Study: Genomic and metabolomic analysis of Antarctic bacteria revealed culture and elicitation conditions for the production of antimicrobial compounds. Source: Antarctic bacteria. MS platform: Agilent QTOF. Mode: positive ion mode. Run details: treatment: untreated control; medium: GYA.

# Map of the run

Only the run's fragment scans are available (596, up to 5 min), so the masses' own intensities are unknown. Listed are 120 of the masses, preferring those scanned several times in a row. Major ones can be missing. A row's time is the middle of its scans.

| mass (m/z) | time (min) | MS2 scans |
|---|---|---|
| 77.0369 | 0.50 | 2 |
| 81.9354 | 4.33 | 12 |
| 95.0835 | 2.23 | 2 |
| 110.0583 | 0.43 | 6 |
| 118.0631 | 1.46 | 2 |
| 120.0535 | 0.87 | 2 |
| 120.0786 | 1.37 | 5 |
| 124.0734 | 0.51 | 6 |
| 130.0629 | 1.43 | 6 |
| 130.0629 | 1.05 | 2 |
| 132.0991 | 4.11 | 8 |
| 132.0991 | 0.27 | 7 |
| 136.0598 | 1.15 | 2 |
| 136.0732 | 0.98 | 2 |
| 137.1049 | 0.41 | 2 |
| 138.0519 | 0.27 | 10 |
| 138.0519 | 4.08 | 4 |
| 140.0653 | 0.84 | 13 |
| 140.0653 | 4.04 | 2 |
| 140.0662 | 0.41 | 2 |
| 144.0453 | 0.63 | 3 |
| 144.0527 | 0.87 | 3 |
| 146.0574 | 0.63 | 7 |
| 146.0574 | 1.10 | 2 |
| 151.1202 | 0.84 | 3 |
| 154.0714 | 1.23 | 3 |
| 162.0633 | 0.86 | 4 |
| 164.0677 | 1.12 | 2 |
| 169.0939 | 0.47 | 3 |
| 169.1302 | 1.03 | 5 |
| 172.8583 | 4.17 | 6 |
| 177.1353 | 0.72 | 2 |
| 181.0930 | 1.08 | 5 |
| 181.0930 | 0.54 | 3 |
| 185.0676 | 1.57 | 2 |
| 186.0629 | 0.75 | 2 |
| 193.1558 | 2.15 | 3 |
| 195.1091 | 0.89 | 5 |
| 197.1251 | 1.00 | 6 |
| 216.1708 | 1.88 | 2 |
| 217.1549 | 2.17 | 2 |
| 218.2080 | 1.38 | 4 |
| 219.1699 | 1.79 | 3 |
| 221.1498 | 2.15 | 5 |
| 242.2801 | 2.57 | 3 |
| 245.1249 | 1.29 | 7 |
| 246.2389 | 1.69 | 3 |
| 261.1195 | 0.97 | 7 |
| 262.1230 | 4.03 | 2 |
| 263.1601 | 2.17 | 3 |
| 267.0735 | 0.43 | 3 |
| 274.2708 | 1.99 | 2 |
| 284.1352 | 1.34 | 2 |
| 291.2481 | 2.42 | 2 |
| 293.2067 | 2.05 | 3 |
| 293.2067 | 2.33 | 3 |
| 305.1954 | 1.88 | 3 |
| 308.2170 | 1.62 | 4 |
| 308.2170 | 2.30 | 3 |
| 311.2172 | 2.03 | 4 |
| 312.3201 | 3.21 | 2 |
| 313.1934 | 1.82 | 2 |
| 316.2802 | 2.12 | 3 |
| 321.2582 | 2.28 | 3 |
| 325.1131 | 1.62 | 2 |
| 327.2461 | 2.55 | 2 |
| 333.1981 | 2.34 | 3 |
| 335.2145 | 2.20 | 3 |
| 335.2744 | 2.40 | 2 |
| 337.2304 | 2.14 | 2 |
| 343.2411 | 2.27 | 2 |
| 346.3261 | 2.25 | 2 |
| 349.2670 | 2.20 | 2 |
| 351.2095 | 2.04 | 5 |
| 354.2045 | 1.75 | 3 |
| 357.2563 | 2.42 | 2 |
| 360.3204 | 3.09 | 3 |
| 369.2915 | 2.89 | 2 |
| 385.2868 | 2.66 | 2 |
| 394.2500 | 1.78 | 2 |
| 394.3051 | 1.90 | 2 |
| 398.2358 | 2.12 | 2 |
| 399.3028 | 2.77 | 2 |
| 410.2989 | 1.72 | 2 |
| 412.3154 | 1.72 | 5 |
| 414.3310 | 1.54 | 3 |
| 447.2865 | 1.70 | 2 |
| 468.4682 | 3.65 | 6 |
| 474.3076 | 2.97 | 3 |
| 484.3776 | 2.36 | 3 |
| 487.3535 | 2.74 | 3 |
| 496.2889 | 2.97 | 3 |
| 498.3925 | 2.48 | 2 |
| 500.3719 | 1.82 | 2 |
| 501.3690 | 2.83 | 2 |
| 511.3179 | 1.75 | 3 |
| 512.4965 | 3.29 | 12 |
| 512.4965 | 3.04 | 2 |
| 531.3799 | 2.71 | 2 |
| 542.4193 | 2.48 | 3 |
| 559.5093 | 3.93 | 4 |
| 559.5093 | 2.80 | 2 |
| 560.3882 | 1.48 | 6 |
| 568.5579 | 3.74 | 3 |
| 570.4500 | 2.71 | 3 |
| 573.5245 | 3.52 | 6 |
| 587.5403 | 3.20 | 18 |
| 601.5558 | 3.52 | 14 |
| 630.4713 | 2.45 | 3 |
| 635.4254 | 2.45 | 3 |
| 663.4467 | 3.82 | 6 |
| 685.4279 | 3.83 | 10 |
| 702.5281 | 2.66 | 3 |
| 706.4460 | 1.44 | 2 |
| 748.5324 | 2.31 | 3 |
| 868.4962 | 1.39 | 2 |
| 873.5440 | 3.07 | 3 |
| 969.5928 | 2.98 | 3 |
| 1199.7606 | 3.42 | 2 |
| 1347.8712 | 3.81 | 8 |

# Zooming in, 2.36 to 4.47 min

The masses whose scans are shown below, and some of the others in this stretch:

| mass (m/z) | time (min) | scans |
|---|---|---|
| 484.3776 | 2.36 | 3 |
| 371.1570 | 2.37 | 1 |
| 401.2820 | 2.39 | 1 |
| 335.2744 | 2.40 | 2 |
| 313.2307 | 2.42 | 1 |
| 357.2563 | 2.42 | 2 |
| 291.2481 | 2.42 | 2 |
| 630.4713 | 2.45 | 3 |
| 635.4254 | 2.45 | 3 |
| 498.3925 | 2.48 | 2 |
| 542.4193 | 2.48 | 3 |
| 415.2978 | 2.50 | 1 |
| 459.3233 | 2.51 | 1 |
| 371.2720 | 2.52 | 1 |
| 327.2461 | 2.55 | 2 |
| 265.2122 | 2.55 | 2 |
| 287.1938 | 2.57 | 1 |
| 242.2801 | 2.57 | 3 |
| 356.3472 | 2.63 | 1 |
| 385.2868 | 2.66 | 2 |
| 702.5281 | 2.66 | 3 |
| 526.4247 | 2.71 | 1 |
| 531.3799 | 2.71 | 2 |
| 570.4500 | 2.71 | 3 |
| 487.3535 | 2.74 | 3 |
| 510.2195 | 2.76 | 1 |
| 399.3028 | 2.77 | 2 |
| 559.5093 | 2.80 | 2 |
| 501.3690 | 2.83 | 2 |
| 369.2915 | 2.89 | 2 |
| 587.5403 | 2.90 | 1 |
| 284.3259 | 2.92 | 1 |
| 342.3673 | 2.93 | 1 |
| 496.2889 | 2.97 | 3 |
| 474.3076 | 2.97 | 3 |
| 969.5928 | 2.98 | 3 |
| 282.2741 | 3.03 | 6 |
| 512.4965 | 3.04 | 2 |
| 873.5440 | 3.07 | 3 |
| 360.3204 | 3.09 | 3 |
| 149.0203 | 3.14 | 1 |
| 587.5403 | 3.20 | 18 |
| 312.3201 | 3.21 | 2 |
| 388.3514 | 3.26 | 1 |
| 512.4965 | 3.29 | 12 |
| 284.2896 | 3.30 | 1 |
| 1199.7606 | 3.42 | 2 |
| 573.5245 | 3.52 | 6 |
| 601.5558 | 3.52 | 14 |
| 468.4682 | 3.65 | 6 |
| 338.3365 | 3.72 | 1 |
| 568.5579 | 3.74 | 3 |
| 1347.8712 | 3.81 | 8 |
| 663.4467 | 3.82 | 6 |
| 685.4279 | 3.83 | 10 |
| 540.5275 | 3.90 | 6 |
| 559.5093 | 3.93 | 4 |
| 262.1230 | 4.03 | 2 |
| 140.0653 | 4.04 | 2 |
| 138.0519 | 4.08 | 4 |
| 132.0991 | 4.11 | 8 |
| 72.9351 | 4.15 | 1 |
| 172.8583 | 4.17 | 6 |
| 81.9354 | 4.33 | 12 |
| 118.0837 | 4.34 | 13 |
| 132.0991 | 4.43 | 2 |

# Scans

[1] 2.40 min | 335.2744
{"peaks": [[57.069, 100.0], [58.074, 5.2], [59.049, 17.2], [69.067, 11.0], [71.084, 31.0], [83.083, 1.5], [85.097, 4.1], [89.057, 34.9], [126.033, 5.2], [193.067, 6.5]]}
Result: Ion C18H39O5+, likely [M+H]+ of C18H38O5; structure open. Confidence 0.95.
Annotated peaks: 57.069 C4H9+ | 59.049 C3H7O+ | 71.084 C5H11+
Candidates for C18H38O5 [M+H]+, with the chance of each: CCCCCCCCOCC(C)OCC(C)OCCOCCO (in silico): 6% | 2-[2-[2-(2-decoxyethoxy)ethoxy]ethoxy]ethanol, CCCCCCCCCCOCCOCCOCCOCCO: 6% | CCCCC(CC)COCC(C)OCC(C)OCCOCCO (in silico): 5% | something else: 83%

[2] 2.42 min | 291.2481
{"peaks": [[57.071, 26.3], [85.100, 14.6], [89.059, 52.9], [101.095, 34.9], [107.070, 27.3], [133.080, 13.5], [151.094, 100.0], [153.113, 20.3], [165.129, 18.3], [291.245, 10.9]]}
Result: Low-mass fragments fit 89.059 C4H9O2+, 85.100 C6H13+, 57.071 C4H9+. No confident formula. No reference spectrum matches.

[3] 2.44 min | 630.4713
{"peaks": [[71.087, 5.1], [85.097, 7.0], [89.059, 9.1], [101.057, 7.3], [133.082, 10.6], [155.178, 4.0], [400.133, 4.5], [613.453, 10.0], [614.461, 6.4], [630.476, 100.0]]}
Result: Ion formula C31H68NO11+; adduct and structure open. A better scan would help confirm this.

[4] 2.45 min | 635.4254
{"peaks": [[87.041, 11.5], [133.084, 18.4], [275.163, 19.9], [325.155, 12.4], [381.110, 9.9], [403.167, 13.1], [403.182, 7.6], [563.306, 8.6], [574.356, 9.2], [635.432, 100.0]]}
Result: Best ion formula, uncertain: C31H64NaO11+. Another ion of the same compound would help confirm this.

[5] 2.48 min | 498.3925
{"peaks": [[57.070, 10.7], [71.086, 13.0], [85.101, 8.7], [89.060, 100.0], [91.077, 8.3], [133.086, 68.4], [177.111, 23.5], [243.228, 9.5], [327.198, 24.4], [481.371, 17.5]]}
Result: [M+NH4]+ of C25H52O8; a weak lead is CCCCCCCCCCCOCCOCCOCCOCCOCCOCCOCCO or something close to it. Confidence 0.53. Likely class: Organooxygen compounds.
Annotated peaks: 57.070 C4H9+ | 71.086 C5H11+ | 85.101 C6H13+ | 89.060 C4H9O2+ | 133.086 C6H13O3+ | 177.111 C8H17O4+ | 327.198 C14H31O8+ | 481.371 C25H53O8+ loss of NH3

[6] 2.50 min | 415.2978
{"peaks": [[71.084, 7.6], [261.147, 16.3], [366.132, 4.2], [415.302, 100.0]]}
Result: Ion formula C21H44NaO6+; adduct and structure open. Another ion of the same compound would help confirm this.

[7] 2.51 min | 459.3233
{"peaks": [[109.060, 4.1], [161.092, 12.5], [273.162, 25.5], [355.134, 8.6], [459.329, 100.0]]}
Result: Ion formula C23H48NaO7+; adduct and structure open. Another ion of the same compound would help confirm this.

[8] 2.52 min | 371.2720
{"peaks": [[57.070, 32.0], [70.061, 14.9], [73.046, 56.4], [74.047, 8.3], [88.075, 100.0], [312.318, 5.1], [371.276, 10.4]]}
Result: Best ion formula, uncertain: C19H40NaO5+. Another ion of the same compound would help confirm this. Some main peaks are unassigned, so the spectrum may be mixed.

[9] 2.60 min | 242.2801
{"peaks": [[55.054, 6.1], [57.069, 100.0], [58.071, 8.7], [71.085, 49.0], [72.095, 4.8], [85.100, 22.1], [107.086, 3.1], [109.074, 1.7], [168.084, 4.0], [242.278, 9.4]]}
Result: Ion formula C16H36N+; adduct and structure open. Confidence 1.00. Likely class: Organonitrogen compounds.
Annotated peaks: 55.054 C4H7+ | 57.069 C4H9+ | 71.085 C5H11+ | 85.100 C6H13+

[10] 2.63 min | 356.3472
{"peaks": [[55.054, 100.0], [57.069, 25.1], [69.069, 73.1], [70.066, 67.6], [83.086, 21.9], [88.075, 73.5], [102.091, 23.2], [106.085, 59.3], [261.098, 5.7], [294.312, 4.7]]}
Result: [M+H]+ of C22H45NO2; probably n-oleyldiethanolamine, CCCCCCCCC=CCCCCCCCCN(CCO)CCO or a near isomer. Confidence 0.71.
Annotated peaks: 55.054 C4H7+ | 57.069 C4H9+ | 69.069 C5H9+ | 70.066 C4H8N+ | 83.086 C6H11+ | 88.075 C4H10NO+ | 102.091 C5H12NO+ | 106.085 C4H12NO2+ | 294.312 C20H40N+ loss of C2H6O2

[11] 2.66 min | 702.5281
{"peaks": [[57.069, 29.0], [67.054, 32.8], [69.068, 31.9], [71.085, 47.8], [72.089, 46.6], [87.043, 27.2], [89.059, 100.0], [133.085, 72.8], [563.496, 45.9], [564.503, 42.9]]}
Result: Best ion formula, uncertain: C35H76NO12+. A better scan would help confirm this. Confidence 0.73.
Annotated peaks: 57.069 C4H9+ | 67.054 C5H7+ | 69.068 C5H9+ | 71.085 C5H11+ | 87.043 C4H7O2+ | 89.059 C4H9O2+ | 133.085 C6H13O3+
Candidates for C35H72O12 [M+NH4]+, with the chance of each: CCCCCCCCCCCCCOCCOCCOCCOCCOCCOCCOCCOCCOCCOCCOCCO: 27% | CC(C)CCCCCCCCCCOCCOCCOCCOCCOCCOCCOCCOCCOCCOCCOCCO: 3% | something else: 70%

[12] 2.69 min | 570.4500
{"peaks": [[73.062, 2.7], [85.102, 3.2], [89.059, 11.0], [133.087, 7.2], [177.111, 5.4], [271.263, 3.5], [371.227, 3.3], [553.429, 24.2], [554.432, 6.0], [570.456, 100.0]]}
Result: Best ion formula, uncertain: C29H64NO9+. A better scan would help confirm this. Confidence 0.72.
Annotated peaks: 85.102 C6H13+ | 89.059 C4H9O2+ | 133.087 C6H13O3+ | 177.111 C8H17O4+ | 271.263 C17H35O2+ | 371.227 C16H35O9+ | 553.429 C29H61O9+ loss of NH3 | 570.456 C29H64NO9+ (precursor)
Candidates for C29H60O9 [M+NH4]+, with the chance of each: CCCCCCCCCCCCCOCCOCCOCCOCCOCCOCCOCCOCCO: 19% | something else: 81%

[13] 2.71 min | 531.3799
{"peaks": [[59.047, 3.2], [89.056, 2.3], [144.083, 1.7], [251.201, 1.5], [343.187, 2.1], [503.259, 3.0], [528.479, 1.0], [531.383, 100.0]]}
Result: Best ion formula, uncertain: C34H52NaO3+. Another ion of the same compound would help confirm this.

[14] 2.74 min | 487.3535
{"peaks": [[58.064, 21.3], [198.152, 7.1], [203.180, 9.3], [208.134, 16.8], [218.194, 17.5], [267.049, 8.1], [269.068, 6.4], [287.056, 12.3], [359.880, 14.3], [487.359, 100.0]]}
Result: Best ion formula, uncertain: C25H52NaO7+. Another ion of the same compound would help confirm this.

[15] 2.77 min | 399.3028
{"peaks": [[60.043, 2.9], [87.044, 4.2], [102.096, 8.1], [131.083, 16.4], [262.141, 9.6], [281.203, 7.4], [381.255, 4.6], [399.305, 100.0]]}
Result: Low-mass fragments fit 87.044 C4H7O2+, 60.043 C2H6NO+. No confident formula. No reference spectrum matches.

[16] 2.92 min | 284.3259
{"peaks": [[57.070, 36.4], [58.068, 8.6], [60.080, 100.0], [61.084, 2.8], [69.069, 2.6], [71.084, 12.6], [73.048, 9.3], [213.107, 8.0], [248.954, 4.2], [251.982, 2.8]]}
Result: Low-mass fragments fit 71.084 C5H11+, 60.080 C3H10N+, 57.070 C4H9+. No confident formula. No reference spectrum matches.

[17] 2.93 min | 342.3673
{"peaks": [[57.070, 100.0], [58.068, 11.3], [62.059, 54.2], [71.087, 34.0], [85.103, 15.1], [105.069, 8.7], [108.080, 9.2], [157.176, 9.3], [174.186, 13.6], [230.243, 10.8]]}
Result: Ion C22H48NO+, likely [M+H]+ of C22H47NO; structure open. Confidence 0.70.
Annotated peaks: 57.070 C4H9+ | 62.059 C2H8NO+ | 71.087 C5H11+ | 174.186 C10H24NO+

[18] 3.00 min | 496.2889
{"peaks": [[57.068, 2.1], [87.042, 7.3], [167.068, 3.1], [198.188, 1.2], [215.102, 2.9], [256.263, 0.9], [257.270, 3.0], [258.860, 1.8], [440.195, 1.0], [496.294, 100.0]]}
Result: Best ion formula, uncertain: C28H44NNaO3P+. Another ion of the same compound would help confirm this.

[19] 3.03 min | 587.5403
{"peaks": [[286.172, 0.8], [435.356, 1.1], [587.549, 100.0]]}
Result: Best ion formula, uncertain: C36H72N2NaO2+. Another ion of the same compound would help confirm this.

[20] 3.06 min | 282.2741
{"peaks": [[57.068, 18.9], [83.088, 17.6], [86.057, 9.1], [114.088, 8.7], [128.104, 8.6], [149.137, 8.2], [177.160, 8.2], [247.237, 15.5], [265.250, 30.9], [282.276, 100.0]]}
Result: Mass differences fit H2O + NH3 to 247.237. Low-mass fragments fit 57.068 C4H9+. No confident formula. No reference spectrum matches.

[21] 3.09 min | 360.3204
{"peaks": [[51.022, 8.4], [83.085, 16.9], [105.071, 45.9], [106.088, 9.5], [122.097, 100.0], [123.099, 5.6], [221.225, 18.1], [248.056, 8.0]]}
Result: [M+H]+ of C24H41NO; a weak lead is C16 0 N-Acyl 2-phenylethylamine, CCCCCCCCCCCCCCCC(=O)NCCc1ccccc1 or something close to it. Confidence 0.58.
Annotated peaks: 51.022 C4H3+ | 83.085 C6H11+ | 105.071 C8H9+ | 122.097 C8H12N+ | 221.225 C16H29+
Candidates for C24H41NO [M+H]+, with the chance of each: C16 0 N-Acyl 2-phenylethylamine, CCCCCCCCCCCCCCCC(=O)NCCc1ccccc1: 21% | something else: 79%

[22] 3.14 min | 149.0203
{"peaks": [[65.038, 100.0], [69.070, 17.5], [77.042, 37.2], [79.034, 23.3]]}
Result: Best ion formula, uncertain: C6H6NaO3+. Confidence 0.51.
Annotated peaks: 65.038 C5H5+ loss of CHNaO3
Candidates for C6H6O3 [M+Na]+, with the chance of each: Phloroglucinol, Oc1cc(O)cc(O)c1: 27% | something else: 73%

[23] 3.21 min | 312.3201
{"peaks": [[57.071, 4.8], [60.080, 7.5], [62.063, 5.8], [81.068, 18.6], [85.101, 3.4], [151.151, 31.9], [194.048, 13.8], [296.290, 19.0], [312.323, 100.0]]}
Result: Low-mass fragments fit 85.101 C6H13+, 60.080 C3H10N+, 57.071 C4H9+. No confident formula. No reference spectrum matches.

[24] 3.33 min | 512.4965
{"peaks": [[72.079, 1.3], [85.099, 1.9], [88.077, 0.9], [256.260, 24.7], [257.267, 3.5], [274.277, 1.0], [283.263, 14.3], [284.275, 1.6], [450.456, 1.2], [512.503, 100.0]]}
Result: Best ion formula, uncertain: C32H66NO3+. A better scan would help confirm this. Confidence 0.76.
Annotated peaks: 256.260 C16H34NO+ | 283.263 C18H35O2+ | 512.503 C32H66NO3+ (precursor)

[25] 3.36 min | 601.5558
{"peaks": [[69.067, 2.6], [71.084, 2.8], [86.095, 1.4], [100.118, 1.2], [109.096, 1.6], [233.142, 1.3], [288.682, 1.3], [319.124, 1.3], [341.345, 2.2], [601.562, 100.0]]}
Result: Best ion formula, uncertain: C37H74N2NaO2+. Another ion of the same compound would help confirm this.

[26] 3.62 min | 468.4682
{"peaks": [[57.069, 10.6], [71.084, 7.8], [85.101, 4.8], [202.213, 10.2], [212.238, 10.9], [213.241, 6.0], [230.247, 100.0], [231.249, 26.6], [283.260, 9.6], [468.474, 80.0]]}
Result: Low-mass fragments fit 71.084 C5H11+, 57.069 C4H9+. No confident formula. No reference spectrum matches.

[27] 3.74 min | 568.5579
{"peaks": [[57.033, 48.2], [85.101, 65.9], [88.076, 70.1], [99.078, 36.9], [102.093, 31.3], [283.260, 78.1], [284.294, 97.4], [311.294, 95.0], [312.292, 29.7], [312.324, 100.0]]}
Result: Best ion formula, uncertain: C36H74NO3+. A better scan would help confirm this. Confidence 0.84.
Annotated peaks: 57.033 C3H5O+ | 85.101 C6H13+ | 283.260 C18H35O2+ | 284.294 C18H38NO+ | 311.294 C20H39O2+ | 312.324 C20H42NO+

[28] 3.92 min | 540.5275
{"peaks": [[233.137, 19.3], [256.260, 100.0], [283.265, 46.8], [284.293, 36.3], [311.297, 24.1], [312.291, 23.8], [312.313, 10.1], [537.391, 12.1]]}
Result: Ion formula C34H70NO3+; adduct and structure open. Confidence 0.99.
Annotated peaks: 256.260 C16H34NO+ | 283.265 C18H35O2+ | 284.293 C18H38NO+ | 311.297 C20H39O2+ | 312.291 C19H38NO2+

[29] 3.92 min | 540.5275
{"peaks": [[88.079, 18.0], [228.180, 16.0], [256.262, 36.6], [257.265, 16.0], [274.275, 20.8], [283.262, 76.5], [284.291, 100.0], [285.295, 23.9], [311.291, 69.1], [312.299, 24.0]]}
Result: Ion formula C34H70NO3+; adduct and structure open. Confidence 0.99.
Annotated peaks: 256.262 C16H34NO+ | 274.275 C16H36NO2+ | 283.262 C18H35O2+ | 284.291 C18H38NO+ | 311.291 C20H39O2+

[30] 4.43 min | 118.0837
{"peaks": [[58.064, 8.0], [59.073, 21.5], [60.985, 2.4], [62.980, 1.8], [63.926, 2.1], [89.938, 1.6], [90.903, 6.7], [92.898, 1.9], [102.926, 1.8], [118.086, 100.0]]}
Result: Ion formula C5H12NO2+; adduct and structure open. Confidence 0.92.
Annotated peaks: 58.064 C3H8N+ loss of C2H4O2 | 118.086 C5H12NO2+ (precursor)

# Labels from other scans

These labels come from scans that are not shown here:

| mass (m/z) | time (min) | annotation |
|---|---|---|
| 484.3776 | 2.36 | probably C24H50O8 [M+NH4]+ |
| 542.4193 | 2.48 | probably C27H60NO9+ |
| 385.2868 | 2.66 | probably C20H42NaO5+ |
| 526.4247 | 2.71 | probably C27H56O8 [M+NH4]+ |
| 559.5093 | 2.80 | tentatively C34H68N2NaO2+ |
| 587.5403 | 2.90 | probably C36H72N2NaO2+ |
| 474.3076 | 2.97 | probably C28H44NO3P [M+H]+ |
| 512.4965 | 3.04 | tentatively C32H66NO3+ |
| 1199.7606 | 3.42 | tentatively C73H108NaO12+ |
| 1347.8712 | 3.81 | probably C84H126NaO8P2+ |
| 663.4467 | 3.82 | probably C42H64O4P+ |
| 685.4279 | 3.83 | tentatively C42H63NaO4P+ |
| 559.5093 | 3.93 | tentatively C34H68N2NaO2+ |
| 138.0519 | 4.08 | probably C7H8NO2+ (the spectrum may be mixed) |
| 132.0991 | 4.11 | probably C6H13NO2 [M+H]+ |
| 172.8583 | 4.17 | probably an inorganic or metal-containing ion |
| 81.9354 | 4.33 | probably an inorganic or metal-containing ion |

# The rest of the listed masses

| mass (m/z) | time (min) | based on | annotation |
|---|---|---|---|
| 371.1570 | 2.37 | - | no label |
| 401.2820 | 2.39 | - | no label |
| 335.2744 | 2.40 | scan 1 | probably C18H38O5 [M+H]+ |
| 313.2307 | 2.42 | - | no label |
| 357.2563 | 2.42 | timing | probably [M+Na]+ of the molecule that gives 335.2744 (C18H38O5) |
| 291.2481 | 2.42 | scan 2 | no label |
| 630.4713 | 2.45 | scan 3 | probably C31H68NO11+ |
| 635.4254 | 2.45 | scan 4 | tentatively C31H64NaO11+ |
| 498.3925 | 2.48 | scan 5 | tentatively CCCCCCCCCCCOCCOCCOCCOCCOCCOCCOCCO or an isomer, C25H52O8 [M+NH4]+, usually a lab contaminant |
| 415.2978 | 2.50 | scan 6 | probably C21H44NaO6+, in a PEG-type series, so probably a contaminant |
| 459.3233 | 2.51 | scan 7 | probably C23H48NaO7+, in a PEG-type series, so probably a contaminant |
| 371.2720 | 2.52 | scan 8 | tentatively C19H40NaO5+ (the spectrum may be mixed), in a PEG-type series, so probably a contaminant |
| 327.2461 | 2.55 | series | probably a PEG-type polymer or detergent, one of a series 44.026 Da apart in neutral mass |
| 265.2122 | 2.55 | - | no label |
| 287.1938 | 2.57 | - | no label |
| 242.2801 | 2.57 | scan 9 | C16H36N+ |
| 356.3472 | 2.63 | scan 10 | likely n-oleyldiethanolamine or an isomer, C22H45NO2 [M+H]+, usually a lab contaminant |
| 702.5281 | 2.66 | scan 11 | tentatively C35H76NO12+ |
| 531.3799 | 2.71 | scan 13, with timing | tentatively C34H52NaO3+, though it may just be [M+Na]+ of the molecule that gives 526.4247 (C27H56O8) |
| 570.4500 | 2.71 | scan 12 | tentatively C29H64NO9+ |
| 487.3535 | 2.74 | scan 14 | tentatively C25H52NaO7+ |
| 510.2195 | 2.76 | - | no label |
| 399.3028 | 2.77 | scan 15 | no label |
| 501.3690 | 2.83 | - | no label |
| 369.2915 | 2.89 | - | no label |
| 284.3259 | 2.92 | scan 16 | no label |
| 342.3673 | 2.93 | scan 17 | probably C22H47NO [M+H]+ |
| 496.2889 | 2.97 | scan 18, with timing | probably [M+Na]+ of the molecule that gives 474.3076 (C28H44NO3P) |
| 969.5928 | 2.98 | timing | probably [2M+Na]+ of the molecule that gives 474.3076 (C28H44NO3P) |
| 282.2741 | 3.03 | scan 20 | no label |
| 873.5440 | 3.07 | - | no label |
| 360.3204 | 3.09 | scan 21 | tentatively C16 0 N-Acyl 2-phenylethylamine or an isomer, C24H41NO [M+H]+ |
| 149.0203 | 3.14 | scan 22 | tentatively C6H6NaO3+ |
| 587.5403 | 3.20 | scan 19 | tentatively C36H72N2NaO2+ |
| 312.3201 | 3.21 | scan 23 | no label |
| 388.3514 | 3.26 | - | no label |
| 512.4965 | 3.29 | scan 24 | tentatively C32H66NO3+ |
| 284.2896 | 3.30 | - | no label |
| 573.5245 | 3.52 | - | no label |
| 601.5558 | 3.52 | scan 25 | tentatively C37H74N2NaO2+ |
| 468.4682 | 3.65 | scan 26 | no label |
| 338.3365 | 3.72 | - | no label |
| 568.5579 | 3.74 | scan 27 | tentatively C36H74NO3+ |
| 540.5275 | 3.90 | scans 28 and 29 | C34H70NO3+ |
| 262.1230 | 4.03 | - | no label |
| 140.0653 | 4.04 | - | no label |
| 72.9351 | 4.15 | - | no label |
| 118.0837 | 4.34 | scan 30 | C5H12NO2+ |
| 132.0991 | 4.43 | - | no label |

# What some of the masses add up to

- At 2.40 min, 2 masses probably come from one molecule, C18H38O5: 335.2744 [M+H]+ and 357.2563 [M+Na]+.
- At 2.97 min, 3 masses probably come from one molecule, C28H44NO3P: 474.3076 [M+H]+, 496.2889 [M+Na]+ and 969.5928 [2M+Na]+.